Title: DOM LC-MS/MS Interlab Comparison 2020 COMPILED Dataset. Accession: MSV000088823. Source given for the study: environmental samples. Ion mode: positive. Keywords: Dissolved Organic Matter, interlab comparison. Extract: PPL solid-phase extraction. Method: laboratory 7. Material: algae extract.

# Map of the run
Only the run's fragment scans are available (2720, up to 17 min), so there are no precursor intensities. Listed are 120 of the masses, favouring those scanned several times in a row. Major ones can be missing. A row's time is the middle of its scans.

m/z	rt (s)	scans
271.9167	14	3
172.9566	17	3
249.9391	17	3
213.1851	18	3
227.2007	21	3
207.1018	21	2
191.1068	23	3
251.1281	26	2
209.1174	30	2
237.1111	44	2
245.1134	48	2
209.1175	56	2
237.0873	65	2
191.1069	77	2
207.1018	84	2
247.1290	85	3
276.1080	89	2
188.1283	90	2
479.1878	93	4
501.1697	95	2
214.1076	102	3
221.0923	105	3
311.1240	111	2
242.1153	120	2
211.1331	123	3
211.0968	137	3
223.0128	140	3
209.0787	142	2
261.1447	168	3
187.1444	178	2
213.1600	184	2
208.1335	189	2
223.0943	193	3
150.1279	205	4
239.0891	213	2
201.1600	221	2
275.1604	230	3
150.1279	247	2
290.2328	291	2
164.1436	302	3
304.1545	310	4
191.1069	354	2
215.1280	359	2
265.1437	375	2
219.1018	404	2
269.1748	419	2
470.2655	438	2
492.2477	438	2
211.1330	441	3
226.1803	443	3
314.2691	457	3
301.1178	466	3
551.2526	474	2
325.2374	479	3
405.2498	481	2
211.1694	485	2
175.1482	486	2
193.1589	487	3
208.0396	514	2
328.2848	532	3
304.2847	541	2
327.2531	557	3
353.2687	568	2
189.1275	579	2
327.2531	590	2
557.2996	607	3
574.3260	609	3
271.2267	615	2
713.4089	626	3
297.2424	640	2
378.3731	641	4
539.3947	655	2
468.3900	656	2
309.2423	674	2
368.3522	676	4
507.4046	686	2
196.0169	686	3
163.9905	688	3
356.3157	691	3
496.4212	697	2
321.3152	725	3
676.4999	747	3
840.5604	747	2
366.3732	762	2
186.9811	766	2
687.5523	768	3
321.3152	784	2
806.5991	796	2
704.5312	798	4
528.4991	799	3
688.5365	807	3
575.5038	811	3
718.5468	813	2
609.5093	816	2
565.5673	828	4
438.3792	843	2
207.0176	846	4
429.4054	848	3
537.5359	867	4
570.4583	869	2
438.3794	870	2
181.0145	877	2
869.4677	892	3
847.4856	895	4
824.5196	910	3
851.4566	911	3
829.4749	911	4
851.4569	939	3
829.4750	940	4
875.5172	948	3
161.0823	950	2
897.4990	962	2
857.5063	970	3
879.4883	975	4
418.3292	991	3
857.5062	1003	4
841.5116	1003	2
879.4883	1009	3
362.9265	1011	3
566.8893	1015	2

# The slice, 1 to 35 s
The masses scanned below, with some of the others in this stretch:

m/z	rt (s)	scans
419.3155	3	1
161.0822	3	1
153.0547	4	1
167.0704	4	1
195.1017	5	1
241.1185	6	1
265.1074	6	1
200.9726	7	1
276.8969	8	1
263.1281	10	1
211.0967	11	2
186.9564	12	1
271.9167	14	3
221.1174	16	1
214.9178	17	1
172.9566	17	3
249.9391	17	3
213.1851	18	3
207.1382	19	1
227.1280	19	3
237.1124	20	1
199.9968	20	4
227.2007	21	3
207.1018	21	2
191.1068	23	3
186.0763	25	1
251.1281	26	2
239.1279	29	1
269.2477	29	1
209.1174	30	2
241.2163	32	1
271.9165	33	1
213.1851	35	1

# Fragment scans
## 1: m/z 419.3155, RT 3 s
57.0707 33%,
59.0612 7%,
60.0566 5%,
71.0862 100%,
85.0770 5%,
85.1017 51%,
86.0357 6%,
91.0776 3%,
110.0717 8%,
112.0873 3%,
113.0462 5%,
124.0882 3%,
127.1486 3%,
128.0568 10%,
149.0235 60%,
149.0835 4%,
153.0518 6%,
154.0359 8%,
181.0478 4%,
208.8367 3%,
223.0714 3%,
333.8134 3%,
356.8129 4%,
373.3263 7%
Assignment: Ion C26H43O4+, likely [M+H]+ of C26H42O4; structure open. Confidence 0.95. Likely class: Benzene and substituted derivatives.
Fragment ions:
m/z 57.0707 C4H9+
m/z 71.0862 C5H11+
m/z 85.1017 C6H13+
m/z 149.0235 C8H5O3+

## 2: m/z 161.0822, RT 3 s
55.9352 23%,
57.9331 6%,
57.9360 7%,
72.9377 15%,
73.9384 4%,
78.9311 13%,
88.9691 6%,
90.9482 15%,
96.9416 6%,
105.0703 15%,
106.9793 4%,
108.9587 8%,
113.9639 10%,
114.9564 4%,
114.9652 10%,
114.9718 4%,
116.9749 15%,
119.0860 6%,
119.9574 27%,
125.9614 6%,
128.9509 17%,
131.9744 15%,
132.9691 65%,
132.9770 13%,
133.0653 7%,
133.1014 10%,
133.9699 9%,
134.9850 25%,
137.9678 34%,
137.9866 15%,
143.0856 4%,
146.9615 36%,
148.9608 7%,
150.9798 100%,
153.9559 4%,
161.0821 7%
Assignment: Likely inorganic or metal-containing ion. Confidence 0.80.

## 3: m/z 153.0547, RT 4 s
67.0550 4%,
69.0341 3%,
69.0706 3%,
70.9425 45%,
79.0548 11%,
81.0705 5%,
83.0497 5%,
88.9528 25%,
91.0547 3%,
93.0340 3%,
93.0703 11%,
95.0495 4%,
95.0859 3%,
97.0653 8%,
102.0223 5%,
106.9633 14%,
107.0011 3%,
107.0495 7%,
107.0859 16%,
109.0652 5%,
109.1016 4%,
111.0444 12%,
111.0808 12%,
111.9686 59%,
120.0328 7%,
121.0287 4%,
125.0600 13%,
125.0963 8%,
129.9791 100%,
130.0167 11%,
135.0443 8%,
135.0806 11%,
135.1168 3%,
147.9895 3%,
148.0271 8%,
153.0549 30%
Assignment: Ion formula C8H9O3+; adduct and structure open. Much of the strong signal is not assigned to this ion.

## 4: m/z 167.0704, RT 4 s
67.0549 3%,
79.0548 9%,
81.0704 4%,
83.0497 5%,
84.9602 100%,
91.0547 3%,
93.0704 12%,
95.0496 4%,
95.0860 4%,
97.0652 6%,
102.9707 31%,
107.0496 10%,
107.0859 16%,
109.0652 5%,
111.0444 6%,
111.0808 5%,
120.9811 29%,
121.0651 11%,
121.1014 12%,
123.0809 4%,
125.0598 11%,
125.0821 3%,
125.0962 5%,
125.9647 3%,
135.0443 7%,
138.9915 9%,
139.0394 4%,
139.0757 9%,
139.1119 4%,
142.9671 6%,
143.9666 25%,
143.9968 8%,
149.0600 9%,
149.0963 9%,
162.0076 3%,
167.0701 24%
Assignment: Ion C9H11O3+, likely [M+H]+ of C9H10O3; structure open. Much of the strong signal is not assigned to this ion.

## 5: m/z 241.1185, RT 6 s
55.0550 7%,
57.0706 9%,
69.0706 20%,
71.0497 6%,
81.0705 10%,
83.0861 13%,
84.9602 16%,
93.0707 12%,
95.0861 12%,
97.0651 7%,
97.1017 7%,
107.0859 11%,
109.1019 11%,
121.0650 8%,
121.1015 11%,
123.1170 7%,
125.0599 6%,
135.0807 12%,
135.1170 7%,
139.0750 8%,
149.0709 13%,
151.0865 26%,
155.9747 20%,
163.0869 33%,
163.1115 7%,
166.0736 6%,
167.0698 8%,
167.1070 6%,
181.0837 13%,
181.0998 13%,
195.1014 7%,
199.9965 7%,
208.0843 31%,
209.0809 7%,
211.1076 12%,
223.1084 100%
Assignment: Best ion formula, uncertain: C11H17N2O4+. Confidence 0.65.
Fragment ions:
m/z 55.0550 C4H7+ (C7H10N2O4 lost)
m/z 57.0706 C4H9+ (C7H8N2O4 lost)
m/z 69.0706 C5H9+ (C6H8N2O4 lost)
m/z 71.0497 C4H7O+ (C7H10N2O3 lost)
m/z 81.0705 C6H9+ (C5H8N2O4 lost)
m/z 83.0861 C6H11+ (C5H6N2O4 lost)
m/z 93.0707 C7H9+ (C4H8N2O4 lost)
m/z 95.0861 C7H11+ (C4H6N2O4 lost)
m/z 97.0651 C6H9O+ (C5H8N2O3 lost)
m/z 97.1017 C7H13+ (C4H4N2O4 lost)
m/z 107.0859 C8H11+ (C3H6N2O4 lost)
m/z 109.1019 C8H13+ (C3H4N2O4 lost)
m/z 121.0650 C8H9O+ (C3H8N2O3 lost)
m/z 121.1015 C9H13+ (C2H4N2O4 lost)
m/z 123.1170 C9H15+ (C2H2N2O4 lost)
m/z 125.0599 C7H9O2+ (C4H8N2O2 lost)
m/z 135.0807 C9H11O+ (C2H6N2O3 lost)
m/z 135.1170 C10H15+ (CH2N2O4 lost)
m/z 139.0750 C8H11O2+ (C3H6N2O2 lost)
m/z 149.0709 C8H9N2O+ (C3H8O3 lost)
m/z 151.0865 C8H11N2O+ (C3H6O3 lost)
m/z 163.0869 C9H11N2O+ (C2H6O3 lost)
m/z 167.0698 C9H11O3+ (C2H6N2O lost)
m/z 167.1070 C10H15O2+ (CH2N2O2 lost)
m/z 208.0843 C10H12N2O3+•
m/z 211.1076 C10H15N2O3+ (CH2O lost)
m/z 223.1084 C11H15N2O3+ (H2O lost)

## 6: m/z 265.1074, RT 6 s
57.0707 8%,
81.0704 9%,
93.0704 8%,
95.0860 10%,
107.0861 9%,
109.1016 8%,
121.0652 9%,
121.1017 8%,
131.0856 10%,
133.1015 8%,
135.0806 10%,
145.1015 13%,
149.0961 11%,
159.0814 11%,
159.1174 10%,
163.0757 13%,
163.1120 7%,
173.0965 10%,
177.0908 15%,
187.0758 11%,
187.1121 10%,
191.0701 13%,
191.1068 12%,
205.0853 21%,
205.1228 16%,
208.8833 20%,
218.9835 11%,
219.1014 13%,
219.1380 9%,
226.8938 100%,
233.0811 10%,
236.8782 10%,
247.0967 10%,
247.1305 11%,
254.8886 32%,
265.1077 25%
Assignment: Best ion formula, uncertain: C14H17O5+.

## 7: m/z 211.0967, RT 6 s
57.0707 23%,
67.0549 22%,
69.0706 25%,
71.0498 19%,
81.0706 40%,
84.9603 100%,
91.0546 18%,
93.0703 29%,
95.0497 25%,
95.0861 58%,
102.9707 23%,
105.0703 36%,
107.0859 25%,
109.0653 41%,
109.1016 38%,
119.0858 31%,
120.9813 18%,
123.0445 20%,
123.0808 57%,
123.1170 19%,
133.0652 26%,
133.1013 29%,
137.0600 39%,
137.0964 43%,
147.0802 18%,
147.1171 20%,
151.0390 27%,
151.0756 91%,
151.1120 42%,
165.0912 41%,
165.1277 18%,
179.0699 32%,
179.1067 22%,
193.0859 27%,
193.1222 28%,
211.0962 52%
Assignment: Ion C11H15O4+, likely [M+H]+ of C11H14O4; structure open. Confidence 0.78.
Fragment ions:
m/z 57.0707 C4H9+ (C7H6O4 lost)
m/z 67.0549 C5H7+ (C6H8O4 lost)
m/z 69.0706 C5H9+ (C6H6O4 lost)
m/z 71.0498 C4H7O+ (C7H8O3 lost)
m/z 81.0706 C6H9+ (C5H6O4 lost)
m/z 91.0546 C7H7+ (C4H8O4 lost)
m/z 93.0703 C7H9+ (C4H6O4 lost)
m/z 95.0497 C6H7O+ (C5H8O3 lost)
m/z 95.0861 C7H11+ (C4H4O4 lost)
m/z 105.0703 C8H9+ (C3H6O4 lost)
m/z 107.0859 C8H11+ (C3H4O4 lost)
m/z 109.0653 C7H9O+ (C4H6O3 lost)
m/z 109.1016 C8H13+ (C3H2O4 lost)
m/z 119.0858 C9H11+ (C2H4O4 lost)
m/z 123.0445 C7H7O2+ (C4H8O2 lost)
m/z 123.0808 C8H11O+ (C3H4O3 lost)
m/z 123.1170 C9H15+ (C2O4 lost)
m/z 133.0652 C9H9O+ (C2H6O3 lost)
m/z 133.1013 C10H13+ (CH2O4 lost)
m/z 137.0600 C8H9O2+ (C3H6O2 lost)
m/z 137.0964 C9H13O+ (C2H2O3 lost)
m/z 147.0802 C10H11O+ (CH2O2 + H2O lost)
m/z 151.0390 C8H7O3+ (C3H8O lost)
m/z 151.0756 C9H11O2+ (C2H4O2 lost)
m/z 165.0912 C10H13O2+ (CH2O2 lost)
m/z 179.0699 C10H11O3+ (CH4O lost)
m/z 193.0859 C11H13O3+ (H2O lost)
m/z 211.0962 precursor

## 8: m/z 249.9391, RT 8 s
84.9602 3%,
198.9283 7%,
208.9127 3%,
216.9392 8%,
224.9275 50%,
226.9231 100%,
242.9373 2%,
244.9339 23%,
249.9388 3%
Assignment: Likely inorganic or metal-containing ion. Confidence 0.80.

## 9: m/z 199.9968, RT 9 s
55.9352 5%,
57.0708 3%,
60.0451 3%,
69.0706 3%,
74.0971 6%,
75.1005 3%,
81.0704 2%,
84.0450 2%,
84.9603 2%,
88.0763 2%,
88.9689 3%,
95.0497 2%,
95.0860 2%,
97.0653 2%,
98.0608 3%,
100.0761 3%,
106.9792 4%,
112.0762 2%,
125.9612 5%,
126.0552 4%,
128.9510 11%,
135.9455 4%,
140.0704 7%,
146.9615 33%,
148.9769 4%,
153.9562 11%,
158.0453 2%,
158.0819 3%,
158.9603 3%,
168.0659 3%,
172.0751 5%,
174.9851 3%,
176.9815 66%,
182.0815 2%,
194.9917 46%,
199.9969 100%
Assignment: Probably not a sample metabolite as such: iron adduct ion, FeC2H9N4O2Na+. Confidence 0.95.

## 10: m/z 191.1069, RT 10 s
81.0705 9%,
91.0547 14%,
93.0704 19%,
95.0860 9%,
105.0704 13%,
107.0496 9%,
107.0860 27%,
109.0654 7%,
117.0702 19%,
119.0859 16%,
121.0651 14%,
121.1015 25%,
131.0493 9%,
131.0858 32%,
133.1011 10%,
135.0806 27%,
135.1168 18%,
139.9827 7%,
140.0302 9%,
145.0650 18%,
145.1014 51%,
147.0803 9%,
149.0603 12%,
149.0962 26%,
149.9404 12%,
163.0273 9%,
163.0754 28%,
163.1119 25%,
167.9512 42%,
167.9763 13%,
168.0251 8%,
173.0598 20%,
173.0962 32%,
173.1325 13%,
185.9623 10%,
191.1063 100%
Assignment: Ion formula C12H15O2+; adduct and structure open. Confidence 1.00.
Fragment ions:
m/z 81.0705 C6H9+ (C6H6O2 lost)
m/z 91.0547 C7H7+ (C5H8O2 lost)
m/z 93.0704 C7H9+ (C5H6O2 lost)
m/z 95.0860 C7H11+ (C5H4O2 lost)
m/z 105.0704 C8H9+ (C4H6O2 lost)
m/z 107.0496 C7H7O+ (C5H8O lost)
m/z 107.0860 C8H11+ (C4H4O2 lost)
m/z 109.0654 C7H9O+ (C5H6O lost)
m/z 117.0702 C9H9+ (C3H6O2 lost)
m/z 119.0859 C9H11+ (C3H4O2 lost)
m/z 121.0651 C8H9O+ (C4H6O lost)
m/z 121.1015 C9H13+ (C3H2O2 lost)
m/z 131.0493 C9H7O+ (C3H8O lost)
m/z 131.0858 C10H11+ (C2H4O2 lost)
m/z 133.1011 C10H13+ (C2H2O2 lost)
m/z 135.0806 C9H11O+ (C3H4O lost)
m/z 135.1168 C10H15+ (C2O2 lost)
m/z 145.0650 C10H9O+ (C2H6O lost)
m/z 145.1014 C11H13+ (CH2O2 lost)
m/z 147.0803 C10H11O+ (C2H4O lost)
m/z 149.0603 C9H9O2+ (C3H6 lost)
m/z 149.0962 C10H13O+ (C2H2O lost)
m/z 163.0754 C10H11O2+ (C2H4 lost)
m/z 163.1119 C11H15O+ (CO lost)
m/z 173.0962 C12H13O+ (H2O lost)
m/z 191.1063 precursor

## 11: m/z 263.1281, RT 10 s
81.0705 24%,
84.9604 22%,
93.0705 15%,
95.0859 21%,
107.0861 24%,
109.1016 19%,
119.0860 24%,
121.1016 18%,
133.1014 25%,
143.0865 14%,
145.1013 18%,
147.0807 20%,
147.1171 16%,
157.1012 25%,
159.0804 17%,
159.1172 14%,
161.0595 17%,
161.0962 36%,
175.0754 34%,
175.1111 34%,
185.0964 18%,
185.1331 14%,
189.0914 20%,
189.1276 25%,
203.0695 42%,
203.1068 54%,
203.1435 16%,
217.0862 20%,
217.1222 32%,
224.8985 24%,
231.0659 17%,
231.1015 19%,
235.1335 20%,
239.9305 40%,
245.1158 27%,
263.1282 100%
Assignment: Ion formula C15H19O4+; adduct and structure open. Confidence 1.00.
Fragment ions:
m/z 81.0705 C6H9+ (C9H10O4 lost)
m/z 93.0705 C7H9+ (C8H10O4 lost)
m/z 95.0859 C7H11+ (C8H8O4 lost)
m/z 107.0861 C8H11+ (C7H8O4 lost)
m/z 109.1016 C8H13+ (C7H6O4 lost)
m/z 119.0860 C9H11+ (C6H8O4 lost)
m/z 121.1016 C9H13+ (C6H6O4 lost)
m/z 133.1014 C10H13+ (C5H6O4 lost)
m/z 143.0865 C11H11+ (C4H8O4 lost)
m/z 145.1013 C11H13+ (C4H6O4 lost)
m/z 147.0807 C10H11O+ (C5H8O3 lost)
m/z 147.1171 C11H15+ (C4H4O4 lost)
m/z 157.1012 C12H13+ (C3H6O4 lost)
m/z 159.0804 C11H11O+ (C4H8O3 lost)
m/z 159.1172 C12H15+ (C3H4O4 lost)
m/z 161.0595 C10H9O2+ (C5H10O2 lost)
m/z 161.0962 C11H13O+ (C4H6O3 lost)
m/z 175.0754 C11H11O2+ (C4H8O2 lost)
m/z 185.0964 C13H13O+ (C2H6O3 lost)
m/z 185.1331 C14H17+ (CH2O4 lost)
m/z 189.0914 C12H13O2+ (C3H6O2 lost)
m/z 189.1276 C13H17O+ (C2H2O3 lost)
m/z 203.1068 C13H15O2+ (C2H4O2 lost)
m/z 217.0862 C13H13O3+ (C2H6O lost)
m/z 217.1222 C14H17O2+ (CH2O2 lost)
m/z 231.1015 C14H15O3+ (CH4O lost)
m/z 235.1335 C14H19O3+ (CO lost)
m/z 263.1282 precursor

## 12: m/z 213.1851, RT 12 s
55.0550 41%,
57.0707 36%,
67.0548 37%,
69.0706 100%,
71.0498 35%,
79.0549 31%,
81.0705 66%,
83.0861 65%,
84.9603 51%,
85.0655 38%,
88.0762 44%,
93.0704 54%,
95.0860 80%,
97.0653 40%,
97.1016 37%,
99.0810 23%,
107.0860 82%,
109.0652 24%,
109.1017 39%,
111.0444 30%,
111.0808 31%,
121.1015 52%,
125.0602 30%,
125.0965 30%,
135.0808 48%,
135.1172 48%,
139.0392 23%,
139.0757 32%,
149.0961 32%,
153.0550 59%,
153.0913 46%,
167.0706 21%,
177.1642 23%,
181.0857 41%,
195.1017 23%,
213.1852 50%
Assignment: Ion C13H25O2+, likely [M+H]+ of C13H24O2; structure open. Confidence 0.98.
Fragment ions:
m/z 55.0550 C4H7+ (C9H18O2 lost)
m/z 57.0707 C4H9+ (C9H16O2 lost)
m/z 67.0548 C5H7+ (C8H18O2 lost)
m/z 69.0706 C5H9+ (C8H16O2 lost)
m/z 71.0498 C4H7O+ (C9H18O lost)
m/z 79.0549 C6H7+
m/z 81.0705 C6H9+ (C7H16O2 lost)
m/z 83.0861 C6H11+ (C7H14O2 lost)
m/z 85.0655 C5H9O+ (C8H16O lost)
m/z 93.0704 C7H9+
m/z 95.0860 C7H11+ (C6H14O2 lost)
m/z 97.0653 C6H9O+ (C7H16O lost)
m/z 97.1016 C7H13+ (C6H12O2 lost)
m/z 99.0810 C6H11O+ (C7H14O lost)
m/z 107.0860 C8H11+
m/z 109.0652 C7H9O+
m/z 109.1017 C8H13+ (C5H12O2 lost)
m/z 111.0808 C7H11O+ (C6H14O lost)
m/z 125.0965 C8H13O+ (C5H12O lost)
m/z 135.1172 C10H15+
m/z 177.1642 C13H21+ (2 H2O lost)
m/z 213.1852 precursor

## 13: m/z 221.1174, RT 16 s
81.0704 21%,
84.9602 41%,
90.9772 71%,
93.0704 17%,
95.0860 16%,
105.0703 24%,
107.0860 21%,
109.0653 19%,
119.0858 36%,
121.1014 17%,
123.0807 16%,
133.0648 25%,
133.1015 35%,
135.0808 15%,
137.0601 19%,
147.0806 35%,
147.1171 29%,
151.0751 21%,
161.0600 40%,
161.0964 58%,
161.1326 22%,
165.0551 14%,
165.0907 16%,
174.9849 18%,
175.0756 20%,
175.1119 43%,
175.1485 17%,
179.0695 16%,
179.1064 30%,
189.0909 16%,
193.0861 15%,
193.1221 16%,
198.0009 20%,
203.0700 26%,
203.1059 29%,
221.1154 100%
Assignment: Neutral losses: C2H2O to 179.1064, CH2O2 to 175.1119, C2H4O2 to 161.0964, C2H2O3 to 147.1171. Fragments with one fitting formula: 161.1326 C12H17+, 147.1171 C11H15+, 147.0806 C10H11O+, 137.0601 C8H9O2+, 135.0808 C9H11O+, 133.1015 C10H13+, 133.0648 C9H9O+, 123.0807 C8H11O+, 121.1014 C9H13+, 119.0858 C9H11+, 109.0653 C7H9O+, 107.0860 C8H11+, 105.0703 C8H9+, 95.0860 C7H11+, 93.0704 C7H9+, 81.0704 C6H9+.

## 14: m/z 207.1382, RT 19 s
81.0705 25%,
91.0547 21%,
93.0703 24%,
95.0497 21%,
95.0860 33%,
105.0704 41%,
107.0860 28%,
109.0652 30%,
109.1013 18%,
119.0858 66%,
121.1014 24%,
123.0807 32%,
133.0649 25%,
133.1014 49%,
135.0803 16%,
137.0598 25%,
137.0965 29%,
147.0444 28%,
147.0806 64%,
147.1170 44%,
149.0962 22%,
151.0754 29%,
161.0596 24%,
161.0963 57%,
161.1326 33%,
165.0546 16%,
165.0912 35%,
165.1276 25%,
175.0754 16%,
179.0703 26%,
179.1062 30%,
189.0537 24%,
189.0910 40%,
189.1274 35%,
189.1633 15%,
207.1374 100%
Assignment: Ion formula C13H19O2+; adduct and structure open. Confidence 1.00.
Fragment ions:
m/z 81.0705 C6H9+ (C7H10O2 lost)
m/z 91.0547 C7H7+ (C6H12O2 lost)
m/z 93.0703 C7H9+ (C6H10O2 lost)
m/z 95.0497 C6H7O+ (C7H12O lost)
m/z 95.0860 C7H11+ (C6H8O2 lost)
m/z 105.0704 C8H9+ (C5H10O2 lost)
m/z 107.0860 C8H11+ (C5H8O2 lost)
m/z 109.0652 C7H9O+ (C6H10O lost)
m/z 109.1013 C8H13+ (C5H6O2 lost)
m/z 119.0858 C9H11+ (C4H8O2 lost)
m/z 121.1014 C9H13+ (C4H6O2 lost)
m/z 123.0807 C8H11O+ (C5H8O lost)
m/z 133.0649 C9H9O+ (C4H10O lost)
m/z 133.1014 C10H13+ (C3H6O2 lost)
m/z 135.0803 C9H11O+ (C4H8O lost)
m/z 137.0598 C8H9O2+ (C5H10 lost)
m/z 137.0965 C9H13O+ (C4H6O lost)
m/z 147.0806 C10H11O+ (C3H8O lost)
m/z 147.1170 C11H15+ (C2H4O2 lost)
m/z 149.0962 C10H13O+ (C3H6O lost)
m/z 151.0754 C9H11O2+ (C4H8 lost)
m/z 161.0963 C11H13O+ (C2H6O lost)
m/z 161.1326 C12H17+ (CH2O2 lost)
m/z 165.0912 C10H13O2+ (C3H6 lost)
m/z 165.1276 C11H17O+ (C2H2O lost)
m/z 179.1062 C11H15O2+ (C2H4 lost)
m/z 189.1274 C13H17O+ (H2O lost)
m/z 207.1374 precursor

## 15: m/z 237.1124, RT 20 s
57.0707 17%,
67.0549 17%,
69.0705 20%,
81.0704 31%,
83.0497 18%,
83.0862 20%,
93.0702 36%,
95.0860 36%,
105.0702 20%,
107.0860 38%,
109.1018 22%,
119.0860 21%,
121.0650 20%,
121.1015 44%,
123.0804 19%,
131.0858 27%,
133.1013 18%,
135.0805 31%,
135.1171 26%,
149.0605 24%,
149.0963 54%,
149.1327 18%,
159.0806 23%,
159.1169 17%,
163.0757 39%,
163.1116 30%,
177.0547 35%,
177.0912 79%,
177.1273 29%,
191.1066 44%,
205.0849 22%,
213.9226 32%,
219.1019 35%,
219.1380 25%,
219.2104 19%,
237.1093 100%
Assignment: Neutral losses: H2O to 219.1019, CH2O2 to 191.1066, C2H4O2 to 177.0912, C2H2O3 to 163.1116. Fragments with one fitting formula: 159.1169 C12H15+, 149.1327 C11H17+, 149.0963 C10H13O+, 135.1171 C10H15+, 135.0805 C9H11O+, 133.1013 C10H13+, 131.0858 C10H11+, 123.0804 C8H11O+, 121.1015 C9H13+, 121.0650 C8H9O+, 119.0860 C9H11+, 109.1018 C8H13+, 107.0860 C8H11+, 105.0702 C8H9+, 95.0860 C7H11+, 93.0702 C7H9+, 83.0862 C6H11+, 83.0497 C5H7O+, 81.0704 C6H9+, 69.0705 C5H9+, 67.0549 C5H7+.

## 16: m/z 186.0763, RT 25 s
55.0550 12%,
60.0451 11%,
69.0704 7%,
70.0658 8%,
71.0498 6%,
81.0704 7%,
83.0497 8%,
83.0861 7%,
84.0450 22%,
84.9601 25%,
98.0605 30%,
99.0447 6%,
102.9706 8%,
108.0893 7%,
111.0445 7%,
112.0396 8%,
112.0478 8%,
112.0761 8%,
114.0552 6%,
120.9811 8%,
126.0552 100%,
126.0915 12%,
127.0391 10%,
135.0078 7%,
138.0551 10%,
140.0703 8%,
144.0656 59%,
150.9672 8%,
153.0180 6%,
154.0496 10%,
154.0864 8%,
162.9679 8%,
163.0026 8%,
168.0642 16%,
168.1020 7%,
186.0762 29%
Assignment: Ion formula C8H12NO4+; adduct and structure open. Confidence 0.99.
Fragment ions:
m/z 55.0550 C4H7+ (C4H5NO4 lost)
m/z 60.0451 C2H6NO+ (C6H6O3 lost)
m/z 69.0704 C5H9+ (C3H3NO4 lost)
m/z 70.0658 C4H8N+ (C4H4O4 lost)
m/z 71.0498 C4H7O+ (C4H5NO3 lost)
m/z 81.0704 C6H9+ (C2H3NO4 lost)
m/z 83.0497 C5H7O+ (C3H5NO3 lost)
m/z 83.0861 C6H11+ (C2HNO4 lost)
m/z 84.0450 C4H6NO+ (C4H6O3 lost)
m/z 98.0605 C5H8NO+ (C3H4O3 lost)
m/z 99.0447 C5H7O2+ (C3H5NO2 lost)
m/z 111.0445 C6H7O2+ (C2H5NO2 lost)
m/z 112.0396 C5H6NO2+ (C3H6O2 lost)
m/z 112.0761 C6H10NO+ (C2H2O3 lost)
m/z 114.0552 C5H8NO2+ (C3H4O2 lost)
m/z 126.0552 C6H8NO2+ (C2H4O2 lost)
m/z 127.0391 C6H7O3+ (C2H5NO lost)
m/z 138.0551 C7H8NO2+ (CH4O2 lost)
m/z 140.0703 C7H10NO2+ (CH2O2 lost)
m/z 144.0656 C6H10NO3+ (C2H2O lost)
m/z 154.0496 C7H8NO3+ (CH4O lost)
m/z 186.0762 precursor

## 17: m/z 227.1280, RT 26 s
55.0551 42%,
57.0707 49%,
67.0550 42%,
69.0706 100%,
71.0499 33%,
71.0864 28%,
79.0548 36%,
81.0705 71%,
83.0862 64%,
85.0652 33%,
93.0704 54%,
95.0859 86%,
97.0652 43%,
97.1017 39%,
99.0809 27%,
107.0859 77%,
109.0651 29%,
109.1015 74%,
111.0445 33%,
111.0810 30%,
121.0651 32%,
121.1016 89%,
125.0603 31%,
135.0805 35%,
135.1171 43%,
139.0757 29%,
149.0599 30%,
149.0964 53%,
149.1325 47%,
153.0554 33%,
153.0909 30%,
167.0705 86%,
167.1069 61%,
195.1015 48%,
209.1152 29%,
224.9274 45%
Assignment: Ion C12H19O4+, likely [M+H]+ of C12H18O4; structure open. Confidence 0.96.
Fragment ions:
m/z 55.0551 C4H7+ (C8H12O4 lost)
m/z 57.0707 C4H9+ (C8H10O4 lost)
m/z 67.0550 C5H7+ (C7H12O4 lost)
m/z 69.0706 C5H9+ (C7H10O4 lost)
m/z 71.0499 C4H7O+ (C8H12O3 lost)
m/z 71.0864 C5H11+ (C7H8O4 lost)
m/z 79.0548 C6H7+ (C6H12O4 lost)
m/z 81.0705 C6H9+ (C6H10O4 lost)
m/z 83.0862 C6H11+ (C6H8O4 lost)
m/z 85.0652 C5H9O+ (C7H10O3 lost)
m/z 93.0704 C7H9+ (C5H10O4 lost)
m/z 95.0859 C7H11+ (C5H8O4 lost)
m/z 97.0652 C6H9O+ (C6H10O3 lost)
m/z 97.1017 C7H13+ (C5H6O4 lost)
m/z 99.0809 C6H11O+ (C6H8O3 lost)
m/z 107.0859 C8H11+ (C4H8O4 lost)
m/z 109.0651 C7H9O+ (C5H10O3 lost)
m/z 109.1015 C8H13+ (C4H6O4 lost)
m/z 111.0445 C6H7O2+ (C6H12O2 lost)
m/z 111.0810 C7H11O+ (C5H8O3 lost)
m/z 121.0651 C8H9O+ (C4H10O3 lost)
m/z 121.1016 C9H13+ (C3H6O4 lost)
m/z 125.0603 C7H9O2+ (C5H10O2 lost)
m/z 135.0805 C9H11O+ (C3H8O3 lost)
m/z 135.1171 C10H15+ (C2H4O4 lost)
m/z 139.0757 C8H11O2+ (C4H8O2 lost)
m/z 149.0599 C9H9O2+
m/z 149.0964 C10H13O+ (C2H6O3 lost)
m/z 149.1325 C11H17+ (CH2O4 lost)
m/z 153.0554 C8H9O3+ (C4H10O lost)
m/z 153.0909 C9H13O2+ (C3H6O2 lost)
m/z 167.0705 C9H11O3+ (C3H8O lost)
m/z 167.1069 C10H15O2+ (C2H4O2 lost)
m/z 195.1015 C11H15O3+ (CH4O lost)

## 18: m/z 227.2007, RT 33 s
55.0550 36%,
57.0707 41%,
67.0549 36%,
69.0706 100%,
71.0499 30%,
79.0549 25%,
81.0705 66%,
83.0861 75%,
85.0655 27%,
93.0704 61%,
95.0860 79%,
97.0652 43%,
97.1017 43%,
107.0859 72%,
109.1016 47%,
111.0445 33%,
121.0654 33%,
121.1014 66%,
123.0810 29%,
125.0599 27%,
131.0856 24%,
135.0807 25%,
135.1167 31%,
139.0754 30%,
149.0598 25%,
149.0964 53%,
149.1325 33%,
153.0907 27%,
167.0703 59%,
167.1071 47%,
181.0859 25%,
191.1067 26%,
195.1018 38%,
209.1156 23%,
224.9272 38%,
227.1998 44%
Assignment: Ion C14H27O2+, likely [M+H]+ of C14H26O2; structure open. Confidence 0.98.
Fragment ions:
m/z 55.0550 C4H7+ (C10H20O2 lost)
m/z 57.0707 C4H9+ (C10H18O2 lost)
m/z 67.0549 C5H7+ (C9H20O2 lost)
m/z 69.0706 C5H9+ (C9H18O2 lost)
m/z 71.0499 C4H7O+ (C10H20O lost)
m/z 79.0549 C6H7+
m/z 81.0705 C6H9+ (C8H18O2 lost)
m/z 83.0861 C6H11+ (C8H16O2 lost)
m/z 85.0655 C5H9O+ (C9H18O lost)
m/z 93.0704 C7H9+
m/z 95.0860 C7H11+ (C7H16O2 lost)
m/z 97.0652 C6H9O+ (C8H18O lost)
m/z 97.1017 C7H13+ (C7H14O2 lost)
m/z 107.0859 C8H11+
m/z 109.1016 C8H13+ (C6H14O2 lost)
m/z 121.1014 C9H13+
m/z 123.0810 C8H11O+
m/z 149.1325 C11H17+
m/z 227.1998 precursor

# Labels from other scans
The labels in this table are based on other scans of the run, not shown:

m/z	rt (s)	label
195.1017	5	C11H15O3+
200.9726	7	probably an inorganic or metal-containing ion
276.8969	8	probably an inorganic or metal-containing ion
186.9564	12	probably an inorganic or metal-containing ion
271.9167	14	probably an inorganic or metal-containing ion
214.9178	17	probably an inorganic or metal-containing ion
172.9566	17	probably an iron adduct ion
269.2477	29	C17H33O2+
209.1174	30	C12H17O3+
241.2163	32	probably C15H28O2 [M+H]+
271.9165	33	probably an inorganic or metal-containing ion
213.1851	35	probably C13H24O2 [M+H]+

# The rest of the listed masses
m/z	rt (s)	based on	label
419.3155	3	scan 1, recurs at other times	probably C26H42O4 [M+H]+ (perhaps background, or a peak's tail)
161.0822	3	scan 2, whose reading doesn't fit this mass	no label
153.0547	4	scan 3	probably C8H9O3+ (the spectrum may be mixed)
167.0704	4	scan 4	probably C9H10O3 [M+H]+ (the spectrum may be mixed)
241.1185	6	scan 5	tentatively C11H17N2O4+
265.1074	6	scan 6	tentatively C14H17O5+
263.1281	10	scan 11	C15H19O4+
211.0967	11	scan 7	probably C11H14O4 [M+H]+
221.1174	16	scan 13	no label
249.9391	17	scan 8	probably an inorganic or metal-containing ion
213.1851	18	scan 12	probably C13H24O2 [M+H]+
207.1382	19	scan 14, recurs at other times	C13H19O2+ (perhaps background, or a peak's tail)
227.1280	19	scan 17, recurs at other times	probably C12H18O4 [M+H]+ (perhaps background, or a peak's tail)
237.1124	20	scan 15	no label
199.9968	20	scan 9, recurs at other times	probably an iron adduct ion (perhaps background, or a peak's tail)
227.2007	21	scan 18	probably C14H26O2 [M+H]+
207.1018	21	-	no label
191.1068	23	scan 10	C12H15O2+
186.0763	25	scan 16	C8H12NO4+
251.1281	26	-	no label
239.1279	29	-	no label